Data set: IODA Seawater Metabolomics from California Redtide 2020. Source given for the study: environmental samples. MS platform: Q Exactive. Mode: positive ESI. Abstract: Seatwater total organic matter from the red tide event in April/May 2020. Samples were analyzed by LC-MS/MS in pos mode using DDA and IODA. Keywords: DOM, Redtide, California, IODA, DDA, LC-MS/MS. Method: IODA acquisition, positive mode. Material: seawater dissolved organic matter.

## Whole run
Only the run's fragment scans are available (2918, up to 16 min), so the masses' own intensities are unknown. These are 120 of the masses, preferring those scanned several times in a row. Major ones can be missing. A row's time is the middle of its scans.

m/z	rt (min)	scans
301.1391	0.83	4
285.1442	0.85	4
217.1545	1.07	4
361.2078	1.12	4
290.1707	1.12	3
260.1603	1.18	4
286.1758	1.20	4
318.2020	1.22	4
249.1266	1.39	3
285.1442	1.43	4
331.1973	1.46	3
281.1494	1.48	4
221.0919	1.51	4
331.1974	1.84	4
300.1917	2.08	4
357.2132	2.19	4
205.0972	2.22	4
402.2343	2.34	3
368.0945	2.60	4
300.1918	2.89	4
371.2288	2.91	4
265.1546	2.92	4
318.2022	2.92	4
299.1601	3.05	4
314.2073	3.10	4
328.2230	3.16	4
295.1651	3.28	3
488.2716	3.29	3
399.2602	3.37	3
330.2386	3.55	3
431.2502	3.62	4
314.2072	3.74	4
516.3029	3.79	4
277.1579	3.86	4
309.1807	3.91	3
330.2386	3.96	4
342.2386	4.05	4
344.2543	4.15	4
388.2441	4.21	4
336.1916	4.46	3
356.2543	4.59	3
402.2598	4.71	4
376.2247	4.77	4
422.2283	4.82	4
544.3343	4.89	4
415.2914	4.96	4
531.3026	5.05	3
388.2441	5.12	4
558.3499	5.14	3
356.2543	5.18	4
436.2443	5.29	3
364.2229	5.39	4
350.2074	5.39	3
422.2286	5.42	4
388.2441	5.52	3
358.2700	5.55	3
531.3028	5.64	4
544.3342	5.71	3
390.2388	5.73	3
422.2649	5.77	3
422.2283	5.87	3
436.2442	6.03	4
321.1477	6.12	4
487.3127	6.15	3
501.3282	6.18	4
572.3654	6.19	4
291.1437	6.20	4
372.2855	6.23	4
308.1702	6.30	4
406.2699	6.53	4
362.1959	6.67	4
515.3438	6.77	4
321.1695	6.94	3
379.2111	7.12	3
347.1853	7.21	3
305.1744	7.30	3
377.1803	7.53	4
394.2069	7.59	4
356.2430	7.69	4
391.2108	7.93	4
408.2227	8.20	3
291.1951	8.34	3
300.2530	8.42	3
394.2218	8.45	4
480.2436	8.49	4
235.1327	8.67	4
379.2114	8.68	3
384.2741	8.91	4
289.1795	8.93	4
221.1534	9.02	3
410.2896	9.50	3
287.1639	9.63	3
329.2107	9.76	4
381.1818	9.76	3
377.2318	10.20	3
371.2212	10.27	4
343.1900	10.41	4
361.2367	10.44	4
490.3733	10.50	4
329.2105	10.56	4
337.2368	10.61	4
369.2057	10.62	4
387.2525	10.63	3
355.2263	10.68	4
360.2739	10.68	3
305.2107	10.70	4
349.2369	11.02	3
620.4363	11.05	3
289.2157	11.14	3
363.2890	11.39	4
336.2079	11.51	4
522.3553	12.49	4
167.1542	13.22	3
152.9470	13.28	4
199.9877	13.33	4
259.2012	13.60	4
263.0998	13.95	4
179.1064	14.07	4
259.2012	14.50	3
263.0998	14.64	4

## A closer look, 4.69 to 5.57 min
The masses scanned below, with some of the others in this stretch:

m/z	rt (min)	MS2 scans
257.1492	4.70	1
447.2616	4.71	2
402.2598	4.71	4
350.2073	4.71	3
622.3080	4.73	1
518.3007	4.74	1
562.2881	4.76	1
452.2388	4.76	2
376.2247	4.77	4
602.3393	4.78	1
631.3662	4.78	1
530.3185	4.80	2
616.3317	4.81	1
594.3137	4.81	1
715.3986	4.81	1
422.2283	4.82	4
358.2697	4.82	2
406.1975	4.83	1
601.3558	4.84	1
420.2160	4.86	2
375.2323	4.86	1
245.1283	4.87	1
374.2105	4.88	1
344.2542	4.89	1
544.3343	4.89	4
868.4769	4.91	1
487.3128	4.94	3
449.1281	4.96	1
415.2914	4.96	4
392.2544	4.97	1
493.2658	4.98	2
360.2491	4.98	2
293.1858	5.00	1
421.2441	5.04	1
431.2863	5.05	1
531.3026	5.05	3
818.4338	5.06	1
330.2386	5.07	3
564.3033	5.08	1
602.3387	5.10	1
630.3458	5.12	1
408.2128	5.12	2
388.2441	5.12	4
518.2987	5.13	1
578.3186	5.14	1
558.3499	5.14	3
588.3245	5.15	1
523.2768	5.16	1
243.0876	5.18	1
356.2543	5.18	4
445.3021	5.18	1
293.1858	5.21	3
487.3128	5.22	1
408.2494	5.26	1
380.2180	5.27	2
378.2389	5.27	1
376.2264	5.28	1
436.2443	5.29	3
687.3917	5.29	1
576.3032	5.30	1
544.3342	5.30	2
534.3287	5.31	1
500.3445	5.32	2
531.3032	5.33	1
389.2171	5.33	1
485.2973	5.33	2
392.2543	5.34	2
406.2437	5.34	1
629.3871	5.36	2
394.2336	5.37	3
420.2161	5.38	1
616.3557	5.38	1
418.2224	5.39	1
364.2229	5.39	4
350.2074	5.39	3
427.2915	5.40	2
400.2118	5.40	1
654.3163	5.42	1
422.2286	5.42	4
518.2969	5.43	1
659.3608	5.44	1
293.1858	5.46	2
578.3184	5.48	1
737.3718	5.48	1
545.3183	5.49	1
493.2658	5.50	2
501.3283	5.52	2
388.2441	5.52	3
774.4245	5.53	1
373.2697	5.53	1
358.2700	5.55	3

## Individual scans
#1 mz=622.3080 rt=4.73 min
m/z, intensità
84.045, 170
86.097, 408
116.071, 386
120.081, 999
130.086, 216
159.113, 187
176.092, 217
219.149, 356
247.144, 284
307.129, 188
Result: Ion C29H44N5O10+, likely [M+H]+ of C29H43N5O10; structure open.
Peaks: 84.045 C4H6NO+; 86.097 C5H12N+; 116.071 C5H10NO2+; 120.081 C8H10N+; 130.086 C6H12NO2+; 159.113 C7H15N2O2+; 176.092 C7H14NO4+; 219.149 C13H19N2O+; 247.144 C14H19N2O2+; 307.129 C15H19N2O5+

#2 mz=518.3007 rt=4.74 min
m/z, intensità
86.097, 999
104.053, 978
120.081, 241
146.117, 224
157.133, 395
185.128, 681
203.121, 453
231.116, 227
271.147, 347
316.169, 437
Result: By mass alone: 157.133 C8H17N2O+, 146.117 C7H16NO2+, 120.081 C8H10N+, 86.097 C5H12N+. No formula scored well. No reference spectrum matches.

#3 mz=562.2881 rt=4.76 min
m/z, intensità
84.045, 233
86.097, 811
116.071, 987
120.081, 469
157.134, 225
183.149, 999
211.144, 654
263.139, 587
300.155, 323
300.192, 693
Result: By mass alone: 157.134 C8H17N2O+, 120.081 C8H10N+, 116.071 C5H10NO2+, 86.097 C5H12N+, 84.045 C4H6NO+. Tentative formulas, best first: C30H41N3NaO6+, score 0.12. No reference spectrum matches.

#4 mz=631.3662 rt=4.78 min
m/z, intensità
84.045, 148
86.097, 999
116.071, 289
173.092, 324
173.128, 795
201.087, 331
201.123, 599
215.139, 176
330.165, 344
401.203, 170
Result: Ion C28H51N6O10+, likely [M+H]+ of C28H50N6O10; structure open.
Peaks: 84.045 C4H6NO+; 86.097 C5H12N+; 116.071 C5H10NO2+; 173.092 C7H13N2O3+; 173.128 C8H17N2O2+; 201.087 C8H13N2O4+; 201.123 C9H17N2O3+; 215.139 C10H19N2O3+; 330.165 C14H24N3O6+; 401.203 C17H29N4O7+

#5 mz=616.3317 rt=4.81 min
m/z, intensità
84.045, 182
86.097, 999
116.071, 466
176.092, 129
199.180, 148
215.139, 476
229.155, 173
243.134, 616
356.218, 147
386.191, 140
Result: By mass alone: 116.071 C5H10NO2+, 86.097 C5H12N+, 84.045 C4H6NO+. No formula scored well. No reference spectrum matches.

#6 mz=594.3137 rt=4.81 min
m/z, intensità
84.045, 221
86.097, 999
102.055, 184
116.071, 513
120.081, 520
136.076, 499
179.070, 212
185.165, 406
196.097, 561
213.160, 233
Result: Ion C28H44N5O9+, likely [M+H]+ of C28H43N5O9; structure open.
Peaks: 84.045 C4H6NO+; 86.097 C5H12N+; 102.055 C4H8NO2+; 116.071 C5H10NO2+; 120.081 C8H10N+; 136.076 C8H10NO+; 179.070 C10H11O3+; 185.165 C10H21N2O+; 196.097 C10H14NO3+; 213.160 C11H21N2O2+

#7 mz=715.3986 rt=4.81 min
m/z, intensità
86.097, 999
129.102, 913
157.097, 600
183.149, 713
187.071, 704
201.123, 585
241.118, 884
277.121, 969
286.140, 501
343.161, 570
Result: By mass alone: 157.097 C7H13N2O2+, 129.102 C6H13N2O+, 86.097 C5H12N+. No formula scored well. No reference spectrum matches.

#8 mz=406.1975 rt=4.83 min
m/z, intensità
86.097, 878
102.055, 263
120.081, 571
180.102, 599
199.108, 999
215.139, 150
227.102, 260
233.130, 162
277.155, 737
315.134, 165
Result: Mass differences fit C5H7NO3 to 277.155. By mass alone: 120.081 C8H10N+, 102.055 C4H8NO2+, 86.097 C5H12N+. No formula scored well. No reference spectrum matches.

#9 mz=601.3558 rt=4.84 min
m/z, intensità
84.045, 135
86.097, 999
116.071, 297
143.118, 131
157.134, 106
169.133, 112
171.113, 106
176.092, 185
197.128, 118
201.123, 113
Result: By mass alone: 171.113 C8H15N2O2+, 169.133 C9H17N2O+, 157.134 C8H17N2O+, 143.118 C7H15N2O+, 116.071 C5H10NO2+, 86.097 C5H12N+, 84.045 C4H6NO+. Tentative formulas, best first: C27H49N6O9+, score 0.10. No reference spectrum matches.

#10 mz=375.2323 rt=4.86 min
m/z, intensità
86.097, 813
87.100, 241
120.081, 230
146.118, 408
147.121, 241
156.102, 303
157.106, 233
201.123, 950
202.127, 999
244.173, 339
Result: Ion C17H32N3O6+, likely [M+H]+ of C17H31N3O6; structure open. What was isolated is the M+1 isotope of that ion.

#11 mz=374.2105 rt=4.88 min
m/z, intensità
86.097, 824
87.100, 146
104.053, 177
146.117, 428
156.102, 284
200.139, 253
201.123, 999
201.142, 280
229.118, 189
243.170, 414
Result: By mass alone: 156.102 C8H14NO2+, 146.117 C7H16NO2+, 86.097 C5H12N+. No formula scored well. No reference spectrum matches.

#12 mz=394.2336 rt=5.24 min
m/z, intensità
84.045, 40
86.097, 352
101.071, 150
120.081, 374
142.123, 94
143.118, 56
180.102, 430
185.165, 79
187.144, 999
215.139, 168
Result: Ion C20H32N3O5+, likely [M+H]+ of C20H31N3O5; structure open. Likely class: Polypeptides.
Peaks: 86.097 C5H12N+; 101.071 C4H9N2O+; 120.081 C8H10N+; 142.123 C8H16NO+; 143.118 C7H15N2O+; 180.102 C10H14NO2+; 185.165 C10H21N2O+; 187.144 C9H19N2O2+; 215.139 C10H19N2O3+
Chance of each structure for C20H31N3O5 [M+H]+: 0.12 COC(=O)C(Cc1ccccc1)NC(=O)C(CC(C)C)NC(=O)C(N)C(C)O (in silico); 0.05 CCC(C)C(NC(=O)C(N)C(C)O)C(=O)NC(Cc1ccccc1)C(=O)OC (in silico); 0.83 not listed

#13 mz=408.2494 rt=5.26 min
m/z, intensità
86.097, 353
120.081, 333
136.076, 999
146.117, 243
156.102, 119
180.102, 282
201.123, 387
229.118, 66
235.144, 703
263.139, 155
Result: Ion C21H34N3O5+, likely [M+H]+ of C21H33N3O5; structure open. Likely class: Polypeptides.
Peaks: 86.097 C5H12N+; 120.081 C8H10N+; 136.076 C8H10NO+; 146.117 C7H16NO2+; 156.102 C8H14NO2+; 180.102 C10H14NO2+; 201.123 C9H17N2O3+; 229.118 C10H17N2O4+; 235.144 C13H19N2O2+; 263.139 C14H19N2O3+
Chance of each structure for C21H33N3O5 [M+H]+: 0.06 COC(=O)C(CC(C)C)NC(=O)C(NC(=O)C(N)Cc1ccc(O)cc1)C(C)C (in silico); 0.04 CCC(C)C(NC(=O)C(NC(=O)C(N)Cc1ccc(O)cc1)C(C)C)C(=O)OC (in silico); 0.90 not listed

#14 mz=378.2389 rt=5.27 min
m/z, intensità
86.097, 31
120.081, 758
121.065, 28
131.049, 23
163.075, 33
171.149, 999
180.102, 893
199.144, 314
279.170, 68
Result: Ion C20H32N3O4+, likely [M+H]+ of C20H31N3O4; structure open. Likely class: Polypeptides.
Peaks: 120.081 C8H10N+; 171.149 C9H19N2O+; 180.102 C10H14NO2+; 199.144 C10H19N2O2+; 279.170 C15H23N2O3+ (C5H9NO lost)
Chance of each structure for C20H31N3O4 [M+H]+: 0.21 COC(=O)C(Cc1ccccc1)NC(=O)C(NC(=O)C(N)C(C)C)C(C)C (in silico); 0.79 not listed

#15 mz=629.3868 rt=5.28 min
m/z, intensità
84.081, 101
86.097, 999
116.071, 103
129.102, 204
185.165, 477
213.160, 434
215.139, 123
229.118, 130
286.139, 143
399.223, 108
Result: Ion C29H53N6O9+, likely [M+H]+ of C29H52N6O9; structure open. Likely class: Carboxylic acids and derivatives.
Peaks: 84.081 C5H10N+; 86.097 C5H12N+; 116.071 C5H10NO2+; 129.102 C6H13N2O+; 185.165 C10H21N2O+; 213.160 C11H21N2O2+; 215.139 C10H19N2O3+; 229.118 C10H17N2O4+; 286.139 C12H20N3O5+

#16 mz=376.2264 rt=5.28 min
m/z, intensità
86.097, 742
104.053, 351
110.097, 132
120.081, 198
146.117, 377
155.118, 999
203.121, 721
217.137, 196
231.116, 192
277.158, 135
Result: Ion C17H34N3O4S+, likely [M+H]+ of C17H33N3O4S; structure open. Likely class: Carboxylic acids and derivatives.
Peaks: 86.097 C5H12N+; 104.053 C4H10NS+; 110.097 C7H12N+; 120.081 C8H10N+; 146.117 C7H16NO2+; 155.118 C8H15N2O+; 203.121 C9H19N2OS+; 217.137 C10H21N2OS+; 231.116 C10H19N2O2S+; 277.158 C12H25N2O3S+ (C5H9NO lost)

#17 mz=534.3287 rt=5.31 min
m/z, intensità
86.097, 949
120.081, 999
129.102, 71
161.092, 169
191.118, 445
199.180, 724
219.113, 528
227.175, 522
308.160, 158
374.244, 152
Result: Ion C27H44N5O6+, likely [M+H]+ of C27H43N5O6; structure open. Likely class: Polypeptides.
Peaks: 86.097 C5H12N+; 120.081 C8H10N+; 129.102 C6H13N2O+; 161.092 C6H13N2O3+; 191.118 C11H15N2O+; 199.180 C11H23N2O+; 219.113 C12H15N2O2+; 227.175 C12H23N2O2+; 308.160 C15H22N3O4+; 374.244 C21H32N3O3+

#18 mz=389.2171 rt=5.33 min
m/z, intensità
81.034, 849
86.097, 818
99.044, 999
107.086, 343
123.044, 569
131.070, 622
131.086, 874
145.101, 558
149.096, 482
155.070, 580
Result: By mass alone: 155.070 C8H11O3+, 149.096 C10H13O+, 145.101 C11H13+, 131.086 C10H11+, 131.070 C6H11O3+, 123.044 C7H7O2+, 107.086 C8H11+, 99.044 C5H7O2+, 86.097 C5H12N+, 81.034 C5H5O+. No formula scored well. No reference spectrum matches.

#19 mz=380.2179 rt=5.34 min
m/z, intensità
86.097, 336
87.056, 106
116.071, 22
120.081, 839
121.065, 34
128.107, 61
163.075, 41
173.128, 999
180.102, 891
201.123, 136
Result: Ion C19H30N3O5+, likely [M+H]+ of C19H29N3O5; structure open. Likely class: Polypeptides.
Peaks: 86.097 C5H12N+; 87.056 C3H7N2O+; 120.081 C8H10N+; 128.107 C7H14NO+; 163.075 C10H11O2+; 173.128 C8H17N2O2+; 180.102 C10H14NO2+; 201.123 C9H17N2O3+

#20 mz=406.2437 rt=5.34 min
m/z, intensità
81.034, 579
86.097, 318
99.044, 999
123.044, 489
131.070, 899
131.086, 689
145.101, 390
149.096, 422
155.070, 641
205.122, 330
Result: Tentative formulas, best first: C19H36NO8+, score 0.62. Under C19H36NO8+: fragments: 205.122 C13H17O2+, 155.070 C8H11O3+, 149.096 C10H13O+, 145.101 C11H13+, 131.086 C10H11+, 131.070 C6H11O3+, 123.044 C7H7O2+, 99.044 C5H7O2+, 81.034 C5H5O+. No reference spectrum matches.

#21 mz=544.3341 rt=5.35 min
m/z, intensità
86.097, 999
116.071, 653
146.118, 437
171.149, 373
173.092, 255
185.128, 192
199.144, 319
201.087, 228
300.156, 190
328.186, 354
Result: Best ion formula, uncertain: C25H46N5O8+. This spectrum alone may not be enough to confirm it.
Peaks: 86.097 C5H12N+; 116.071 C5H10NO2+; 146.118 C7H16NO2+; 171.149 C9H19N2O+; 173.092 C7H13N2O3+; 185.128 C9H17N2O2+; 199.144 C10H19N2O2+; 201.087 C8H13N2O4+; 300.156 C13H22N3O5+; 328.186 C15H26N3O5+

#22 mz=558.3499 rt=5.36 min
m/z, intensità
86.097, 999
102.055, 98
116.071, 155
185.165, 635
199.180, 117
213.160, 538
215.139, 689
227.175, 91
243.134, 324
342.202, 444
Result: Ion C26H48N5O8+, likely [M+H]+ of C26H47N5O8; structure open.
Peaks: 86.097 C5H12N+; 102.055 C4H8NO2+; 116.071 C5H10NO2+; 185.165 C10H21N2O+; 199.180 C11H23N2O+; 213.160 C11H21N2O2+; 215.139 C10H19N2O3+; 227.175 C12H23N2O2+; 243.134 C11H19N2O4+; 342.202 C16H28N3O5+

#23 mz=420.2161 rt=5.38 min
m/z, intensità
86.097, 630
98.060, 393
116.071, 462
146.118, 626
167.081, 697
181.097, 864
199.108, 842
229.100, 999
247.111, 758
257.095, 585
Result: Ion C18H34N3O6S+, likely [M+H]+ of C18H33N3O6S; structure open.
Peaks: 86.097 C5H12N+; 98.060 C5H8NO+; 116.071 C5H10NO2+; 146.118 C7H16NO2+; 167.081 C8H11N2O2+; 181.097 C9H13N2O2+; 199.108 C9H15N2O3+; 247.111 C10H19N2O3S+; 257.095 C11H17N2O3S+

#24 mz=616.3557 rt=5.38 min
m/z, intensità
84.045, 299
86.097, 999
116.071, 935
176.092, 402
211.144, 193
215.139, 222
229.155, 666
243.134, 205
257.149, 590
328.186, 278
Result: By mass alone: 116.071 C5H10NO2+, 86.097 C5H12N+, 84.045 C4H6NO+. No formula scored well. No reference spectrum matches.

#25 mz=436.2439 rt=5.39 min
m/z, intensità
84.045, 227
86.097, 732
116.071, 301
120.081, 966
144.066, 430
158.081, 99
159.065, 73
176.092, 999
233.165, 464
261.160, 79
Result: Ion C22H34N3O6+, likely [M+H]+ of C22H33N3O6; structure open. Likely class: Polypeptides.
Peaks: 84.045 C4H6NO+; 86.097 C5H12N+; 116.071 C5H10NO2+; 120.081 C8H10N+; 144.066 C6H10NO3+; 158.081 C7H12NO3+; 159.065 C7H11O4+; 176.092 C7H14NO4+; 233.165 C14H21N2O+; 261.160 C15H21N2O2+

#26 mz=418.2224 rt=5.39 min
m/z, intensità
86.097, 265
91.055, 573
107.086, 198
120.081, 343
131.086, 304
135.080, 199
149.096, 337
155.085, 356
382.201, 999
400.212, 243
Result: The ion is C23H32NO6+.
Peaks: 86.097 C5H12N+; 91.055 C7H7+; 107.086 C8H11+; 120.081 C8H10N+; 131.086 C10H11+; 135.080 C9H11O+; 149.096 C10H13O+; 155.085 C12H11+; 382.201 C23H28NO4+ (2 H2O lost); 400.212 C23H30NO5+ (H2O lost)

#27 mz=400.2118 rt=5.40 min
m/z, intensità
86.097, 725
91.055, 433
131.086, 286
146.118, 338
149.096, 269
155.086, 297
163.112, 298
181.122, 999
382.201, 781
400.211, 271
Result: Best ion formula, uncertain: C23H30NO5+.
Peaks: 86.097 C5H12N+; 91.055 C7H7+; 131.086 C10H11+; 146.118 C7H16NO2+; 149.096 C10H13O+; 155.086 C12H11+; 163.112 C11H15O+; 181.122 C11H17O2+; 382.201 C23H28NO4+ (H2O lost); 400.211 precursor

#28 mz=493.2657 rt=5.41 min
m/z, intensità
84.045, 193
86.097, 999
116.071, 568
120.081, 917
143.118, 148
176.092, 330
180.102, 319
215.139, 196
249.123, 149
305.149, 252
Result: Best ion formula, uncertain: C24H37N4O7+.
Peaks: 84.045 C4H6NO+; 86.097 C5H12N+; 116.071 C5H10NO2+; 120.081 C8H10N+; 143.118 C7H15N2O+; 176.092 C7H14NO4+; 180.102 C10H14NO2+; 215.139 C10H19N2O3+; 249.123 C13H17N2O3+; 305.149 C16H21N2O4+

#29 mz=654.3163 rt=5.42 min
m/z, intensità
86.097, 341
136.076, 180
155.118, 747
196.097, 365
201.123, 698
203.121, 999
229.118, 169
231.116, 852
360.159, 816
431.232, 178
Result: Ion C30H48N5O9S+, likely [M+H]+ of C30H47N5O9S; structure open. Likely class: Carboxylic acids and derivatives.
Peaks: 86.097 C5H12N+; 136.076 C8H10NO+; 155.118 C8H15N2O+; 196.097 C10H14NO3+; 201.123 C9H17N2O3+; 203.121 C9H19N2OS+; 229.118 C10H17N2O4+; 360.159 C15H26N3O5S+

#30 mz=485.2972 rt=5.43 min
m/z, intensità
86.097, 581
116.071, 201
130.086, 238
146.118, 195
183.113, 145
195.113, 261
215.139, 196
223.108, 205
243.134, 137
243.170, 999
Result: Ion C23H41N4O7+, likely [M+H]+ of C23H40N4O7; structure open.
Peaks: 86.097 C5H12N+; 116.071 C5H10NO2+; 130.086 C6H12NO2+; 146.118 C7H16NO2+; 183.113 C9H15N2O2+; 195.113 C10H15N2O2+; 215.139 C10H19N2O3+; 223.108 C11H15N2O3+; 243.134 C11H19N2O4+; 243.170 C12H23N2O3+

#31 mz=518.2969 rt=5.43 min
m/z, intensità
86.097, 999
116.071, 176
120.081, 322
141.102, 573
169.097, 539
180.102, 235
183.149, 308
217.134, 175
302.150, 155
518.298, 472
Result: By mass alone: 169.097 C8H13N2O2+, 141.102 C7H13N2O+, 120.081 C8H10N+, 116.071 C5H10NO2+, 86.097 C5H12N+. Tentative formulas, best first: C26H40N5O6+, score 0.22. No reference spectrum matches.

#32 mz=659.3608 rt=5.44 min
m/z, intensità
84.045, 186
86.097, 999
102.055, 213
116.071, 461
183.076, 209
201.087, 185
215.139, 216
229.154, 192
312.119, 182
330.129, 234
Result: By mass alone: 116.071 C5H10NO2+, 102.055 C4H8NO2+, 86.097 C5H12N+, 84.045 C4H6NO+. No formula scored well. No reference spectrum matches.

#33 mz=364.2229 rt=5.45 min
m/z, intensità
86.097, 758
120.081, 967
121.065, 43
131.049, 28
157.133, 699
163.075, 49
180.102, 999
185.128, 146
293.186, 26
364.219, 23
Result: Ion C19H30N3O4+, likely [M+H]+ of C19H29N3O4; structure open.
Peaks: 86.097 C5H12N+; 120.081 C8H10N+; 121.065 C8H9O+; 157.133 C8H17N2O+; 163.075 C10H11O2+; 180.102 C10H14NO2+; 185.128 C9H17N2O2+
Chance of each structure for C19H29N3O4 [M+H]+: 0.14 COC(=O)C(Cc1ccccc1)NC(=O)C(C)NC(=O)C(N)CC(C)C (in silico); 0.04 COC(=O)C(Cc1ccccc1)NC(=O)C(CC(C)C)NC(=O)C(C)N (in silico); 0.82 not listed

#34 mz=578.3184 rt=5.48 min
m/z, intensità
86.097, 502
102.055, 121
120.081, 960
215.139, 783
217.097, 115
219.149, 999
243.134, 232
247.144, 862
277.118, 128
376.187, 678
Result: Ion C28H44N5O8+, likely [M+H]+ of C28H43N5O8; structure open. Likely class: Carboxylic acids and derivatives.
Peaks: 86.097 C5H12N+; 102.055 C4H8NO2+; 120.081 C8H10N+; 215.139 C10H19N2O3+; 217.097 C12H13N2O2+; 219.149 C13H19N2O+; 243.134 C11H19N2O4+; 247.144 C14H19N2O2+; 277.118 C14H17N2O4+; 376.187 C19H26N3O5+

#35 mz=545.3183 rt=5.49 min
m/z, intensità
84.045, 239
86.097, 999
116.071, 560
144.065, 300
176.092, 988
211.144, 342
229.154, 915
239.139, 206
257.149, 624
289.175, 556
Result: Ion C25H45N4O9+, likely [M+H]+ of C25H44N4O9; structure open.
Peaks: 84.045 C4H6NO+; 86.097 C5H12N+; 116.071 C5H10NO2+; 144.065 C6H10NO3+; 176.092 C7H14NO4+; 211.144 C11H19N2O2+; 229.154 C11H21N2O3+; 239.139 C12H19N2O3+; 257.149 C12H21N2O4+; 289.175 C13H25N2O5+

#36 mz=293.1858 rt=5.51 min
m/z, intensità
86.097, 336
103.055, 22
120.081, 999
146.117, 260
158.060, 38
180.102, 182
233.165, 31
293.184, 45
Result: Ion C16H25N2O3+, likely [M+H]+ of C16H24N2O3; structure open. Likely class: Carboxylic acids and derivatives.
Peaks: 86.097 C5H12N+; 120.081 C8H10N+; 146.117 C7H16NO2+; 180.102 C10H14NO2+; 293.184 precursor
Chance of each structure for C16H24N2O3 [M+H]+: 0.46 COC(=O)C(CC(C)C)NC(=O)C(N)Cc1ccccc1; 0.07 COC(=O)C(Cc1ccccc1)NC(=O)C(N)CC(C)C; 0.03 CCC(C)C(NC(=O)C(N)Cc1ccccc1)C(=O)OC (in silico); 0.44 not listed

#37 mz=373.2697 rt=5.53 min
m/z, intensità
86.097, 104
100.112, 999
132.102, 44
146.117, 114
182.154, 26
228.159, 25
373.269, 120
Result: Ion C19H37N2O5+, likely [M+H]+ of C19H36N2O5; structure open.
Peaks: 86.097 C5H12N+; 100.112 C6H14N+; 132.102 C6H14NO2+; 146.117 C7H16NO2+; 373.269 precursor

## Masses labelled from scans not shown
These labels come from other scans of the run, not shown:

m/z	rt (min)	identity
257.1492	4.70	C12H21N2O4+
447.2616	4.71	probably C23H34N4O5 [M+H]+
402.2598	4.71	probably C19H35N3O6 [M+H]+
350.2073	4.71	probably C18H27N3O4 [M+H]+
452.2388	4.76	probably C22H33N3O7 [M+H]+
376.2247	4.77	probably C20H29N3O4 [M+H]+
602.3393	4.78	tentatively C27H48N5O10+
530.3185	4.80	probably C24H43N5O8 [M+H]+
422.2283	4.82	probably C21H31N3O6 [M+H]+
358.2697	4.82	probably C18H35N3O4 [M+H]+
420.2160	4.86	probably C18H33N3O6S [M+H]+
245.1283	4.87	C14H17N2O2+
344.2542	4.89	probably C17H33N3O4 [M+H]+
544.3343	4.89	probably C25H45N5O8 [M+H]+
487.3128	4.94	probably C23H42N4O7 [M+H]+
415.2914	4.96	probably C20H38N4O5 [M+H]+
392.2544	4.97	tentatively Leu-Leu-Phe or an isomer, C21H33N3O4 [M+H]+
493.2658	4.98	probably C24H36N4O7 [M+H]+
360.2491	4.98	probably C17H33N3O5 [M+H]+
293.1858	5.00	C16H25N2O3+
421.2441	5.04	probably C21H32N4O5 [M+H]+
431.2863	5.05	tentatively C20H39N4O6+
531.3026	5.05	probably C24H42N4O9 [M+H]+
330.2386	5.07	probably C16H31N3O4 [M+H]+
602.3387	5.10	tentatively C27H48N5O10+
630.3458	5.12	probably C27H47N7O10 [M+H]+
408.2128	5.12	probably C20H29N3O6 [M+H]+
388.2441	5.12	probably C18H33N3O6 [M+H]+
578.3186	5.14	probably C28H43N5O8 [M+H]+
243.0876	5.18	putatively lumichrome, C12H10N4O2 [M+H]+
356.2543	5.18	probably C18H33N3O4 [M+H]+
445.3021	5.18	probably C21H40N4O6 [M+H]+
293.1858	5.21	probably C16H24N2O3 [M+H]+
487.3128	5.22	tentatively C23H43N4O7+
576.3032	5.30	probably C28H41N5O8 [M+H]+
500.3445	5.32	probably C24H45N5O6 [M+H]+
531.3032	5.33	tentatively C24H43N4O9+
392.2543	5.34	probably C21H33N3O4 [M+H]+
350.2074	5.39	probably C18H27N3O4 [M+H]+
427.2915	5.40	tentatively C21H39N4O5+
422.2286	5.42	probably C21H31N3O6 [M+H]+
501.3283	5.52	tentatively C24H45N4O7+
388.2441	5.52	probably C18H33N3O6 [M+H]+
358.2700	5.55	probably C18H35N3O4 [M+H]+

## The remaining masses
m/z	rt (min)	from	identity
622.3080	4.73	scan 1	probably C29H43N5O10 [M+H]+
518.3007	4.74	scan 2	unlabelled
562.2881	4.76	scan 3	unlabelled
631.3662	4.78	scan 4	probably C28H50N6O10 [M+H]+
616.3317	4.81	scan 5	unlabelled
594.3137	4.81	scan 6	probably C28H43N5O9 [M+H]+
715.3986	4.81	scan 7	unlabelled
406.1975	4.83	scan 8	unlabelled
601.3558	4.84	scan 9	unlabelled
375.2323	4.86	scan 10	perhaps an isotope peak of C17H32N3O6+
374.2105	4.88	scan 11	unlabelled
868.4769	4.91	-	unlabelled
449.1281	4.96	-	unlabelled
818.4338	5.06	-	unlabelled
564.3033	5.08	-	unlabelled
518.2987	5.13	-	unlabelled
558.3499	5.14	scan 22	probably C26H47N5O8 [M+H]+
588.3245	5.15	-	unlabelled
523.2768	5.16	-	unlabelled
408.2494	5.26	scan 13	probably C21H33N3O5 [M+H]+
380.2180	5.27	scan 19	probably C19H29N3O5 [M+H]+
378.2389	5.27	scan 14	probably C20H31N3O4 [M+H]+
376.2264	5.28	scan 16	probably C17H33N3O4S [M+H]+
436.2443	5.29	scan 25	probably C22H33N3O6 [M+H]+
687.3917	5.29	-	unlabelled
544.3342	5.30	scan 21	tentatively C25H46N5O8+
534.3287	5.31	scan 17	probably C27H43N5O6 [M+H]+
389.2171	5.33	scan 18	unlabelled
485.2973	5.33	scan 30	probably C23H40N4O7 [M+H]+
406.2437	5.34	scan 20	unlabelled
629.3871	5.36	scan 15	probably C29H52N6O9 [M+H]+
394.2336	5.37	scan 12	probably C20H31N3O5 [M+H]+
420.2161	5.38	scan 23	probably C18H33N3O6S [M+H]+
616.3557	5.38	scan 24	unlabelled
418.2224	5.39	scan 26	C23H32NO6+
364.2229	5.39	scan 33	probably C19H29N3O4 [M+H]+
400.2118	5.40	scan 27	tentatively C23H30NO5+
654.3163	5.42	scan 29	probably C30H47N5O9S [M+H]+
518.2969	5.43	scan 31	unlabelled
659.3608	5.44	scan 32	unlabelled
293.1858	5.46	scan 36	probably C16H24N2O3 [M+H]+
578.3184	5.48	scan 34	probably C28H43N5O8 [M+H]+
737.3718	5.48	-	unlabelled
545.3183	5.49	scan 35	probably C25H44N4O9 [M+H]+
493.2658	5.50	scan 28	tentatively C24H37N4O7+
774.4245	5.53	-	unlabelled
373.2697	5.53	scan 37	probably C19H36N2O5 [M+H]+